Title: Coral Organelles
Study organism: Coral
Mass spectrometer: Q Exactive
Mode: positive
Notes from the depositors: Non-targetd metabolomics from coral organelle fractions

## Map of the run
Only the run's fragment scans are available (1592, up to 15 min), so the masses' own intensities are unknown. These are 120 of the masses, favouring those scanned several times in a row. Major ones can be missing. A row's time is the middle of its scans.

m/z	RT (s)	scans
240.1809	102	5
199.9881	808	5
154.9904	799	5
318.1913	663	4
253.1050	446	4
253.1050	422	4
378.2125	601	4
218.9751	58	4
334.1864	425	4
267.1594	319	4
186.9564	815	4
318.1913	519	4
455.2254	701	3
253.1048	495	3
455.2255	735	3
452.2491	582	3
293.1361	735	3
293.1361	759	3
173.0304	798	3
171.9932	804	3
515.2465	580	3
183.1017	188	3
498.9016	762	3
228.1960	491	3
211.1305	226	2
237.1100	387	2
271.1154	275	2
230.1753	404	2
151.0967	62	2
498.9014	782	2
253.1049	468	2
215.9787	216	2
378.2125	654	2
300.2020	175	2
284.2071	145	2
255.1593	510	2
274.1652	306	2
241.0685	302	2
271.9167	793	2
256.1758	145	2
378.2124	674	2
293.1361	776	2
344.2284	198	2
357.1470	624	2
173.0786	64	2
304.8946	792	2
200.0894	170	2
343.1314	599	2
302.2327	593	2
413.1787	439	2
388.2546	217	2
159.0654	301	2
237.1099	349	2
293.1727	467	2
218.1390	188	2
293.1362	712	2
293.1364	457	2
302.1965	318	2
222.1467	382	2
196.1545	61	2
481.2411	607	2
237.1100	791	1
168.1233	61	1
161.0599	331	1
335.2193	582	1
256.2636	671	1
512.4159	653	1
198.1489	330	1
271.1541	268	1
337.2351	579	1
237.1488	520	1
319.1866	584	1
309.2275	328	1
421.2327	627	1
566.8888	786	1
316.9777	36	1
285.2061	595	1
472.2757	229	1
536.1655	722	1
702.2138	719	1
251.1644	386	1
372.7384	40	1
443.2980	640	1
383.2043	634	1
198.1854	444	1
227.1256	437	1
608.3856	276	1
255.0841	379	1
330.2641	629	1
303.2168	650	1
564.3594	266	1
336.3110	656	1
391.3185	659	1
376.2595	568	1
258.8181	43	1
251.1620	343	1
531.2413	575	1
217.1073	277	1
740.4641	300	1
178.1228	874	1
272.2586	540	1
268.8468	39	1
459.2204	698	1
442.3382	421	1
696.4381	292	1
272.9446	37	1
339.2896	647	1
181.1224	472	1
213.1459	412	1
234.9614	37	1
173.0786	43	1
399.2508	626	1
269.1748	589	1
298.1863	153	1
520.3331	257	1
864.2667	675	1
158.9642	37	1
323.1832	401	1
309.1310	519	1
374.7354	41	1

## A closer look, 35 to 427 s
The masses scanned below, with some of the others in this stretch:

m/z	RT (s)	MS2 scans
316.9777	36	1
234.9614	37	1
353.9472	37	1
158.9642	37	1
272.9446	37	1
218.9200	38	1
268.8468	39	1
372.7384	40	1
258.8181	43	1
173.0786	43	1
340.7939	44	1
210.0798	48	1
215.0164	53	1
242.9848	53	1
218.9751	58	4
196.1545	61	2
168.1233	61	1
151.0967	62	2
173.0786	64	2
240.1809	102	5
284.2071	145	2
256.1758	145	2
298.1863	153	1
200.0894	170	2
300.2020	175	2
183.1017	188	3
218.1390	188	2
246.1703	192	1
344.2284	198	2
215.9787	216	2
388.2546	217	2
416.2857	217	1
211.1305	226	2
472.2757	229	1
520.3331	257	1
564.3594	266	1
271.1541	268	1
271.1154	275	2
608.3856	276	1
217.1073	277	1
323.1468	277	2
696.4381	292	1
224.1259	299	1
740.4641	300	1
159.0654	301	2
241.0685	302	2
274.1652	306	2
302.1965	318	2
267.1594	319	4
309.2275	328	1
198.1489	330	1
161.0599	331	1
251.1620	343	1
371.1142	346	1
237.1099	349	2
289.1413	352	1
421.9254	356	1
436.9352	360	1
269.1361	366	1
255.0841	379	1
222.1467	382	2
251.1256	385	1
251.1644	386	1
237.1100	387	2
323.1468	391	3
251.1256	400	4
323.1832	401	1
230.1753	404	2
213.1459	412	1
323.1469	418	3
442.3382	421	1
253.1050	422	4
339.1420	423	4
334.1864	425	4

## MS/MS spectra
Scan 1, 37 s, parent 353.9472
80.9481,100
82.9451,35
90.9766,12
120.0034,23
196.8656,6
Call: Likely inorganic or metal-containing ion.

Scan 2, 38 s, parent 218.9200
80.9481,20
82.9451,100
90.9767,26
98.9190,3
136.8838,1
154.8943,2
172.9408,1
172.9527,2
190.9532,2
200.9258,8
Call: Best ion formula, uncertain: C3HCl2F3NaO2+.
Chance of each structure for C3HCl2F3O2 [M+Na]+:
- 36% dichloromethyl 2,2,2-trifluoroacetate, O=C(OC(Cl)Cl)C(F)(F)F
- 64% other
Peak formulas, by exact mass:
- 82.9451 CHCl2+

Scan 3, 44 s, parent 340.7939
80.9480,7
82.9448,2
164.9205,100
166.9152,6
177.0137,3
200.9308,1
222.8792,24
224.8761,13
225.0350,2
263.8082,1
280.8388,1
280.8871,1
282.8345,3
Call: Likely inorganic or metal-containing ion.

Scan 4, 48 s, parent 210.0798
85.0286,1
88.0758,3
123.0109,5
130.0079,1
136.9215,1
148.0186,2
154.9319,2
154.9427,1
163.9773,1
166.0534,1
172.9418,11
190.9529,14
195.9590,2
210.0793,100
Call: Best ion formula, uncertain: C7H16NO4S+.

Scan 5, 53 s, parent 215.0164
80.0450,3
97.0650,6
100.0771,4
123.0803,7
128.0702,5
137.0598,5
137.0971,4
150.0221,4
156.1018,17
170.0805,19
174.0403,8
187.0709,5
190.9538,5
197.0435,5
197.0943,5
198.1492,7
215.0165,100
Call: No annotation.

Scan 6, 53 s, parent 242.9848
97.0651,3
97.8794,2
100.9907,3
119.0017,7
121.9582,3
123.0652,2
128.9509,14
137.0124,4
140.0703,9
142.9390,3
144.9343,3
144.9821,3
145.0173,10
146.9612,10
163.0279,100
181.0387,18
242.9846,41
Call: Precursor loses SO3 to 163.0279.

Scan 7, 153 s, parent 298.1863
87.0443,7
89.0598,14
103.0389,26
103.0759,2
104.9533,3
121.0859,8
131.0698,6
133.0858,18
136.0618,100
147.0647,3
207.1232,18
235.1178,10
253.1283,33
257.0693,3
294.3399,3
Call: Best ion formula, uncertain: C12H28NO7+. The call may need more than this one scan.
Chance of each structure for C12H24O7 [M+NH4]+:
- 9% O=CCOCCOCCOCCOCCOCCO
- 5% 1,4,7,10,13,16-hexaoxacyclooctadecan-2-ol, OC1COCCOCCOCCOCCOCCO1
- 3% CCOC(=O)COCCOCCOCCOCCO
- 83% other
Peak formulas, by exact mass:
- 253.1283 C10H21O7+ loss of C2H7N
- 235.1178 C10H19O6+
- 207.1232 C9H19O5+ loss of C3H9NO2
- 133.0858 C6H13O3+
- 131.0698 C6H11O3+
- 121.0859 C5H13O3+
- 103.0389 C4H7O3+
- 89.0598 C4H9O2+
- 87.0443 C4H7O2+

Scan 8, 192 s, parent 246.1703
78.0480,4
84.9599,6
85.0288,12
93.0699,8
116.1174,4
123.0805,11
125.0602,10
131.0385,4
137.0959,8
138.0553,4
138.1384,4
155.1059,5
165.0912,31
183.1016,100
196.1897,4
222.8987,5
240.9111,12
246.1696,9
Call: C12H24NO4+; most likely C12H20O4 as [M+NH4]+. No structure assigned.
Peak formulas, by exact mass:
- 246.1696 precursor
- 183.1016 C10H15O3+
- 165.0912 C10H13O2+
- 155.1059 C9H15O2+ loss of C3H9NO2
- 137.0959 C9H13O+
- 125.0602 C7H9O2+
- 93.0699 C7H9+
- 85.0288 C4H5O2+

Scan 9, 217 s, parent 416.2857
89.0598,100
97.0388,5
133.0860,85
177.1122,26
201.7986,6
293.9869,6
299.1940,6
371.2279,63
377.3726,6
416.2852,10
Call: C18H42NO9+; most likely C18H38O9 as [M+NH4]+. No structure assigned. Class: Organooxygen compounds.
Chance of each structure for C18H38O9 [M+NH4]+:
- 41% 3,6,9,12,15,18,21,24-octaoxahexacosan-1-ol, CCOCCOCCOCCOCCOCCOCCOCCOCCO
- 59% other
Peak formulas, by exact mass:
- 416.2852 precursor
- 371.2279 C16H35O9+ loss of C2H7N
- 177.1122 C8H17O4+
- 133.0860 C6H13O3+
- 89.0598 C4H9O2+

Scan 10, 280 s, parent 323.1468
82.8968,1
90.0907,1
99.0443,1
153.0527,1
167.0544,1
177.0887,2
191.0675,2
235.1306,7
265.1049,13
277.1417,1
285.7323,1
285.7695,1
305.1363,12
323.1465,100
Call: Best ion formula, uncertain: C15H24NaO6+. The call may need more than this one scan.
Peak formulas, by exact mass:
- 323.1465 precursor
- 305.1363 C15H22NaO5+ loss of H2O
- 277.1417 C14H22NaO4+ loss of CH2O2
- 265.1049 C12H18NaO5+ loss of C3H6O
- 235.1306 C12H20NaO3+ loss of C3H4O3
- 191.0675 C9H12NaO3+
- 177.0887 C9H14NaO2+
- 167.0544 C5H11O6+
- 153.0527 C6H10NaO3+
- 99.0443 C5H7O2+

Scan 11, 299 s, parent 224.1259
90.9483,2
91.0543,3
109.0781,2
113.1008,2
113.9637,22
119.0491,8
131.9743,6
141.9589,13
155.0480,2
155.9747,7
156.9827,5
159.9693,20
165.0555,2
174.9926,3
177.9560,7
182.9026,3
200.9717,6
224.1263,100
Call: Likely inorganic or metal-containing ion.

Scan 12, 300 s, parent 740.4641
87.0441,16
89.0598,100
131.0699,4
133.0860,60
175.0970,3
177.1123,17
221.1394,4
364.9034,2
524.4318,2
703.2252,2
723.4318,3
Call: [M+NH4]+ of C32H66O17, probably HO-PEG16-OH, OCCOCCOCCOCCOCCOCCOCCOCCOCCOCCOCCOCCOCCOCCOCCOCCO. Class: Organooxygen compounds.
Chance of each structure for C32H66O17 [M+NH4]+:
- 83% HO-PEG16-OH, OCCOCCOCCOCCOCCOCCOCCOCCOCCOCCOCCOCCOCCOCCOCCOCCO
- 17% other
Peak formulas, by exact mass:
- 177.1123 C8H17O4+
- 133.0860 C6H13O3+
- 131.0699 C6H11O3+
- 89.0598 C4H9O2+
- 87.0441 C4H7O2+

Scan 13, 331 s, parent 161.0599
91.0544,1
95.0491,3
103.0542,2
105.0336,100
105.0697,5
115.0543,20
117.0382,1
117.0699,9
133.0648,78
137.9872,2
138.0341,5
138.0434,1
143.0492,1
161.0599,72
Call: [M+H-H2O]+ of C10H10O3, probably 3-Benzoylpropionic acid, O=C(O)CCC(=O)c1ccccc1.
Chance of each structure for C10H10O3 [M+H-H2O]+:
- 80% 3-Benzoylpropionic acid, O=C(O)CCC(=O)c1ccccc1
- 20% other
Peak formulas, by exact mass:
- 161.0599 precursor
- 133.0648 C9H9O+ loss of CO
- 117.0699 C9H9+ loss of CO2
- 115.0543 C9H7+ loss of CH2O2
- 105.0697 C8H9+ loss of C2O2
- 105.0336 C7H5O+ benzoyl

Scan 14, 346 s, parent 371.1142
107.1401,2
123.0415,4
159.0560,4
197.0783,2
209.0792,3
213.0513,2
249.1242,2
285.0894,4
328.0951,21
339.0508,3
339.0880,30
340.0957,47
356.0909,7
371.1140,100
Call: Precursor loses CH4O to 339.0880. Ranked ion formulas (unconfirmed): C21H15N4O3+, score 0.23.

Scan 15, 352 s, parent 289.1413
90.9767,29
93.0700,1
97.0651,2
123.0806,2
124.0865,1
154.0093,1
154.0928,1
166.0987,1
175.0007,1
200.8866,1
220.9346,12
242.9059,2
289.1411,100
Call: Small ions: 97.0651 C6H9O+.

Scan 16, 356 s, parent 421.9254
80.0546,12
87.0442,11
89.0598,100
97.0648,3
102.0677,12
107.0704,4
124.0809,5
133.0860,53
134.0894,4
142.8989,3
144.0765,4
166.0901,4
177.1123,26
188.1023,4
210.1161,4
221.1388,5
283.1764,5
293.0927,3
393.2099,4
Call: Small ions: 133.0860 C6H13O3+, 89.0598 C4H9O2+, 87.0442 C4H7O2+.

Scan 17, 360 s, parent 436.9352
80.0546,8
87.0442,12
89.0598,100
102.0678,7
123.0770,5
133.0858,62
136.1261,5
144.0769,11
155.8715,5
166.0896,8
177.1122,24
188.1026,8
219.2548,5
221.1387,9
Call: Small ions: 144.0769 C5H10N3O2+, 133.0858 C6H13O3+, 89.0598 C4H9O2+, 87.0442 C4H7O2+.

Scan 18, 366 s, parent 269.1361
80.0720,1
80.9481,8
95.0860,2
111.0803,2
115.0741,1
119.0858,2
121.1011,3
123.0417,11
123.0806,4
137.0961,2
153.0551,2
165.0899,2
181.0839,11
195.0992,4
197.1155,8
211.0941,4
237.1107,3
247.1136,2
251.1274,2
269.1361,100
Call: C12H22NaO5+; most likely C12H22O5 as [M+Na]+. No structure assigned.
Peak formulas, by exact mass:
- 269.1361 precursor
- 237.1107 C11H18NaO4+ loss of CH4O
- 211.0941 C9H16NaO4+ loss of C3H6O
- 197.1155 C9H18NaO3+ loss of C3H4O2
- 195.0992 C9H16NaO3+ loss of C3H6O2
- 181.0839 C8H14NaO3+ loss of C4H8O2
- 137.0961 C9H13O+
- 121.1011 C9H13+
- 119.0858 C9H11+
- 111.0803 C7H11O+
- 95.0860 C7H11+

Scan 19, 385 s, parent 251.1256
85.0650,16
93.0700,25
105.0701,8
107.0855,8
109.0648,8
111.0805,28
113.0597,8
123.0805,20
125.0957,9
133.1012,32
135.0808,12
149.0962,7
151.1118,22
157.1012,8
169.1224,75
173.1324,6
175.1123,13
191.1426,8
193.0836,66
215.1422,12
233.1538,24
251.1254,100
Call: C12H20NaO4+; most likely C12H20O4 as [M+Na]+. No structure assigned.
Peak formulas, by exact mass:
- 251.1254 precursor
- 193.0836 C9H14NaO3+ loss of C3H6O
- 175.1123 C12H15O+
- 169.1224 C10H17O2+ loss of C2H3NaO2
- 157.1012 C12H13+
- 151.1118 C10H15O+
- 149.0962 C10H13O+
- 135.0808 C9H11O+
- 133.1012 C10H13+
- 125.0957 C8H13O+
- 113.0597 C6H9O2+
- 111.0805 C7H11O+
- 109.0648 C7H9O+
- 107.0855 C8H11+
- 105.0701 C8H9+
- 93.0700 C7H9+
- 85.0650 C5H9O+

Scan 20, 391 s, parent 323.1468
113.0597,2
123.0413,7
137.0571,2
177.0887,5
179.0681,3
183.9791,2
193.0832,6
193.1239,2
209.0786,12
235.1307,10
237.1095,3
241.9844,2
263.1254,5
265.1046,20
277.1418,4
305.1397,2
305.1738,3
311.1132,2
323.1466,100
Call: C15H24NaO6+; most likely C15H24O6 as [M+Na]+. No structure assigned.
Peak formulas, by exact mass:
- 323.1466 precursor
- 277.1418 C14H22NaO4+ loss of CH2O2
- 265.1046 C12H18NaO5+ loss of C3H6O
- 263.1254 C13H20NaO4+ loss of C2H4O2
- 237.1095 C11H18NaO4+ loss of C4H6O2
- 235.1307 C12H20NaO3+ loss of C3H4O3
- 209.0786 C9H14NaO4+
- 193.0832 C9H14NaO3+
- 179.0681 C8H12NaO3+
- 177.0887 C9H14NaO2+
- 137.0571 C6H10NaO2+
- 113.0597 C6H9O2+

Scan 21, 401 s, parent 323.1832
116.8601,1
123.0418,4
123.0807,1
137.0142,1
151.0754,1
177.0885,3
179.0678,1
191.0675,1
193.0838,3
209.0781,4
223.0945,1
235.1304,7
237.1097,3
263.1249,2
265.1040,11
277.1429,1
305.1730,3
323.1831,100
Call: Best ion formula, uncertain: C16H28NaO5+.
Peak formulas, by exact mass:
- 323.1831 precursor
- 305.1730 C16H26NaO4+ loss of H2O
- 265.1040 C12H18NaO5+ loss of C4H10
- 263.1249 C13H20NaO4+ loss of C3H8O
- 237.1097 C11H18NaO4+ loss of C5H10O
- 235.1304 C12H20NaO3+ loss of C4H8O2
- 223.0945 C10H16NaO4+
- 209.0781 C9H14NaO4+
- 193.0838 C9H14NaO3+
- 191.0675 C9H12NaO3+
- 179.0678 C8H12NaO3+
- 177.0885 C9H14NaO2+
- 151.0754 C9H11O2+

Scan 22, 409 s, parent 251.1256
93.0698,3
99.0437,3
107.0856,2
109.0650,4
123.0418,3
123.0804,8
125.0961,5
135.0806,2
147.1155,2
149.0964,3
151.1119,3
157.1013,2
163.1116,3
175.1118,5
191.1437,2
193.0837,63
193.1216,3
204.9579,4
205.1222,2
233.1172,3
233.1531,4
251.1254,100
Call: C12H20NaO4+; most likely C12H20O4 as [M+Na]+. No structure assigned.
Peak formulas, by exact mass:
- 251.1254 precursor
- 193.1216 C12H17O2+
- 193.0837 C9H14NaO3+ loss of C3H6O
- 175.1118 C12H15O+
- 163.1116 C11H15O+
- 151.1119 C10H15O+
- 149.0964 C10H13O+
- 125.0961 C8H13O+
- 109.0650 C7H9O+
- 99.0437 C5H7O2+
- 93.0698 C7H9+

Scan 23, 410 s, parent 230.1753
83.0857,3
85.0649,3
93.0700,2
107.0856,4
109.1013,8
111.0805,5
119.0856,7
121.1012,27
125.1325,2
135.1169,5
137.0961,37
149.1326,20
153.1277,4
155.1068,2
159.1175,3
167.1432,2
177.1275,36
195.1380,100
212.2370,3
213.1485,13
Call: C12H24NO3+; most likely C12H20O3 as [M+NH4]+. No structure assigned. Class: Lactones.
Peak formulas, by exact mass:
- 213.1485 C12H21O3+ loss of NH3
- 195.1380 C12H19O2+ loss of H2O + NH3
- 177.1275 C12H17O+ loss of 2 H2O + NH3
- 153.1277 C10H17O+ loss of C2H7NO2
- 149.1326 C11H17+
- 137.0961 C9H13O+
- 135.1169 C10H15+
- 121.1012 C9H13+
- 119.0856 C9H11+
- 111.0805 C7H11O+
- 109.1013 C8H13+

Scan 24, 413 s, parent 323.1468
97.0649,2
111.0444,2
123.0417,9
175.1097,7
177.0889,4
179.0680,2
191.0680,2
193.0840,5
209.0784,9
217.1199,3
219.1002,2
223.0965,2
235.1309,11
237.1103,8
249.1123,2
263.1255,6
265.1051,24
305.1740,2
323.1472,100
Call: C15H24NaO6+; most likely C15H24O6 as [M+Na]+. No structure assigned.
Peak formulas, by exact mass:
- 323.1472 precursor
- 265.1051 C12H18NaO5+ loss of C3H6O
- 263.1255 C13H20NaO4+ loss of C2H4O2
- 249.1123 C14H17O4+
- 237.1103 C11H18NaO4+ loss of C4H6O2
- 235.1309 C12H20NaO3+ loss of C3H4O3
- 223.0965 C12H15O4+
- 219.1002 C11H16NaO3+
- 217.1199 C12H18NaO2+
- 209.0784 C9H14NaO4+
- 193.0840 C9H14NaO3+
- 191.0680 C9H12NaO3+
- 179.0680 C8H12NaO3+
- 177.0889 C9H14NaO2+
- 175.1097 C10H16NaO+
- 111.0444 C6H7O2+
- 97.0649 C6H9O+

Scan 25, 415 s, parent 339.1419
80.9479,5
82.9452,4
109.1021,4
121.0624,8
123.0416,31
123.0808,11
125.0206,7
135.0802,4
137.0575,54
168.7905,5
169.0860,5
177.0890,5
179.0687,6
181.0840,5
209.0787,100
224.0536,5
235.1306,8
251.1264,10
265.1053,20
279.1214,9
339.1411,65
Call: C15H24NaO7+; most likely C15H24O7 as [M+Na]+. No structure assigned.
Peak formulas, by exact mass:
- 339.1411 precursor
- 279.1214 C13H20NaO5+ loss of C2H4O2
- 265.1053 C12H18NaO5+ loss of C3H6O2
- 251.1264 C12H20NaO4+ loss of C3H4O3
- 235.1306 C12H20NaO3+
- 209.0787 C9H14NaO4+
- 181.0840 C8H14NaO3+
- 179.0687 C8H12NaO3+
- 177.0890 C9H14NaO2+
- 169.0860 C9H13O3+
- 137.0575 C6H10NaO2+
- 135.0802 C9H11O+
- 125.0206 C4H6NaO3+
- 121.0624 C6H10NaO+
- 109.1021 C8H13+

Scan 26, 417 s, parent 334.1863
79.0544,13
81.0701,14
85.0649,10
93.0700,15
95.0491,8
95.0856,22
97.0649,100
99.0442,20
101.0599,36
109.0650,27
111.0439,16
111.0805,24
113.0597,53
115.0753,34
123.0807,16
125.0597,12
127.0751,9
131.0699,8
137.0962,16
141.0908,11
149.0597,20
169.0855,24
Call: C15H28NO7+; most likely C15H24O7 as [M+NH4]+. No structure assigned.
Peak formulas, by exact mass:
- 169.0855 C9H13O3+
- 149.0597 C9H9O2+
- 141.0908 C8H13O2+
- 137.0962 C9H13O+
- 131.0699 C6H11O3+
- 127.0751 C7H11O2+
- 125.0597 C7H9O2+
- 115.0753 C6H11O2+
- 113.0597 C6H9O2+
- 111.0805 C7H11O+
- 111.0439 C6H7O2+
- 109.0650 C7H9O+
- 101.0599 C5H9O2+
- 99.0442 C5H7O2+
- 97.0649 C6H9O+
- 95.0856 C7H11+
- 95.0491 C6H7O+
- 93.0700 C7H9+
- 85.0649 C5H9O+
- 81.0701 C6H9+
- 79.0544 C6H7+

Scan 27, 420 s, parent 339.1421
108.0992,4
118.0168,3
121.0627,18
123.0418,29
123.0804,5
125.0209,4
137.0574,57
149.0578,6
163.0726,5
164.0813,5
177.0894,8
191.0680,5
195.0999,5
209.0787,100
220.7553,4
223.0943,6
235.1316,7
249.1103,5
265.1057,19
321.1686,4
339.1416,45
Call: C15H24NaO7+; most likely C15H24O7 as [M+Na]+. No structure assigned.
Peak formulas, by exact mass:
- 339.1416 precursor
- 265.1057 C12H18NaO5+ loss of C3H6O2
- 249.1103 C12H18NaO4+ loss of C3H6O3
- 235.1316 C12H20NaO3+
- 223.0943 C10H16NaO4+
- 209.0787 C9H14NaO4+
- 195.0999 C9H16NaO3+
- 191.0680 C9H12NaO3+
- 177.0894 C9H14NaO2+
- 163.0726 C8H12NaO2+
- 149.0578 C7H10NaO2+
- 137.0574 C6H10NaO2+
- 125.0209 C4H6NaO3+
- 121.0627 C6H10NaO+

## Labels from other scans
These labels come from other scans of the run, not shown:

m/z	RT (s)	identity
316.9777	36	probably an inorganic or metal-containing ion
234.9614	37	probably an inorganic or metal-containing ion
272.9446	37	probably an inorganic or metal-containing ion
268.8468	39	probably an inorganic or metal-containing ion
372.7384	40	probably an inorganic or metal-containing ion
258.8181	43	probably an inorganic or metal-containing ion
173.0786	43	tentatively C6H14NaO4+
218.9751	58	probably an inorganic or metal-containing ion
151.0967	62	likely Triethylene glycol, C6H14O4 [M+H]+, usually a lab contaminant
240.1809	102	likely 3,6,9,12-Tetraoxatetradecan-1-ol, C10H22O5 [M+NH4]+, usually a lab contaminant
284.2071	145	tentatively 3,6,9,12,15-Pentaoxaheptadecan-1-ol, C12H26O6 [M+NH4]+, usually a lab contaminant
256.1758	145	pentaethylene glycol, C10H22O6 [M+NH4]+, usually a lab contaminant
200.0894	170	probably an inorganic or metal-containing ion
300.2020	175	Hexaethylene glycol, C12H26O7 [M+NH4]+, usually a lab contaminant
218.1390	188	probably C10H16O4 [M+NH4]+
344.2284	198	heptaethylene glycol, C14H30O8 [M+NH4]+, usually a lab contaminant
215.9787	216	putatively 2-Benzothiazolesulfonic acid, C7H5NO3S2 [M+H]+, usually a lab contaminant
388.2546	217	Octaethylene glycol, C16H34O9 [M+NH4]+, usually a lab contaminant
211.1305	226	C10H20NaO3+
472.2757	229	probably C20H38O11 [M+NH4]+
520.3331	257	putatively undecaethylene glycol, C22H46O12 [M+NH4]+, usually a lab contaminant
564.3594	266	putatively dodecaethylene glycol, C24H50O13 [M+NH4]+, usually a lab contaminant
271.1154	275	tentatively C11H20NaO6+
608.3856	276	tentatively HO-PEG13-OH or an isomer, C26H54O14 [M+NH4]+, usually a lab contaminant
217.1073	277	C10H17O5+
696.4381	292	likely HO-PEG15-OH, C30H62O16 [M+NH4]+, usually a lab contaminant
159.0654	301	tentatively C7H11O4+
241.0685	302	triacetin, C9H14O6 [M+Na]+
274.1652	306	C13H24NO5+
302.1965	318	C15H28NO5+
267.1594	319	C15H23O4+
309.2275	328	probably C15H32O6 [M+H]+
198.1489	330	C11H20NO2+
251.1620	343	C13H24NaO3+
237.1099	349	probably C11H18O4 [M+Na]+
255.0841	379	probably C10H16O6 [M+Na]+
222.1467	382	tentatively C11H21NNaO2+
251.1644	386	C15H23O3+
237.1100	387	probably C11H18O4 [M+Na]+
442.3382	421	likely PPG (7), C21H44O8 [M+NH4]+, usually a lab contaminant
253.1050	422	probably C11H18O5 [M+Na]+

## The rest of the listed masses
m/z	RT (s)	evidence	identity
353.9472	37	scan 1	probably an inorganic or metal-containing ion
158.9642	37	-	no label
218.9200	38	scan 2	tentatively C3HCl2F3NaO2+
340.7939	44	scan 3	probably an inorganic or metal-containing ion
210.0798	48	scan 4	tentatively C7H16NO4S+
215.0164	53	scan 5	no label
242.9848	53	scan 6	no label
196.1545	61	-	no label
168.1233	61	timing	probably [M+NH4]+ of the molecule that gives 151.0967 (likely Triethylene glycol), usually a lab contaminant
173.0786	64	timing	probably [M+Na]+ of the molecule that gives 151.0967 (likely Triethylene glycol), usually a lab contaminant
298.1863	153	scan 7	tentatively C12H28NO7+
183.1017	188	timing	probably [M+H-H2O]+ of the molecule that gives 218.1390 (C10H16O4)
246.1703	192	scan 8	probably C12H20O4 [M+NH4]+
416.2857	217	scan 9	probably C18H38O9 [M+NH4]+
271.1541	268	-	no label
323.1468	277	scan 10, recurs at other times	tentatively C15H24NaO6+ (perhaps background, or a peak's tail)
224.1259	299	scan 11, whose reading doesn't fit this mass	no label
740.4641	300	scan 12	likely HO-PEG16-OH, C32H66O17 [M+NH4]+, usually a lab contaminant
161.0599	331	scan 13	likely 3-Benzoylpropionic acid, C10H10O3 [M+H-H2O]+
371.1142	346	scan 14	no label
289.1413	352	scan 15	no label
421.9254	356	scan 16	no label
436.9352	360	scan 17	no label
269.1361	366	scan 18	probably C12H22O5 [M+Na]+
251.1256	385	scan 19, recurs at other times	probably C12H20O4 [M+Na]+ (perhaps background, or a peak's tail)
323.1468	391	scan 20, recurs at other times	probably C15H24O6 [M+Na]+ (perhaps background, or a peak's tail)
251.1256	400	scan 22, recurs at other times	probably C12H20O4 [M+Na]+ (perhaps background, or a peak's tail)
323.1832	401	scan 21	tentatively C16H28NaO5+
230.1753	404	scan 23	probably C12H20O3 [M+NH4]+
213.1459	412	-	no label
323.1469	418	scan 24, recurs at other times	probably C15H24O6 [M+Na]+ (perhaps background, or a peak's tail)
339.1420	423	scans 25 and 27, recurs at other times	probably C15H24O7 [M+Na]+ (perhaps background, or a peak's tail)
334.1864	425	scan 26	probably C15H24O7 [M+NH4]+

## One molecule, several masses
- At 62 s, 3 masses probably come from one molecule, likely Triethylene glycol (C6H14O4), usually a lab contaminant: 151.0967 [M+H]+, 173.0786 [M+Na]+ and 168.1233 [M+NH4]+.
- At 188 s, 2 masses probably come from one molecule, C10H16O4: 218.1390 [M+NH4]+ and 183.1017 [M+H-H2O]+.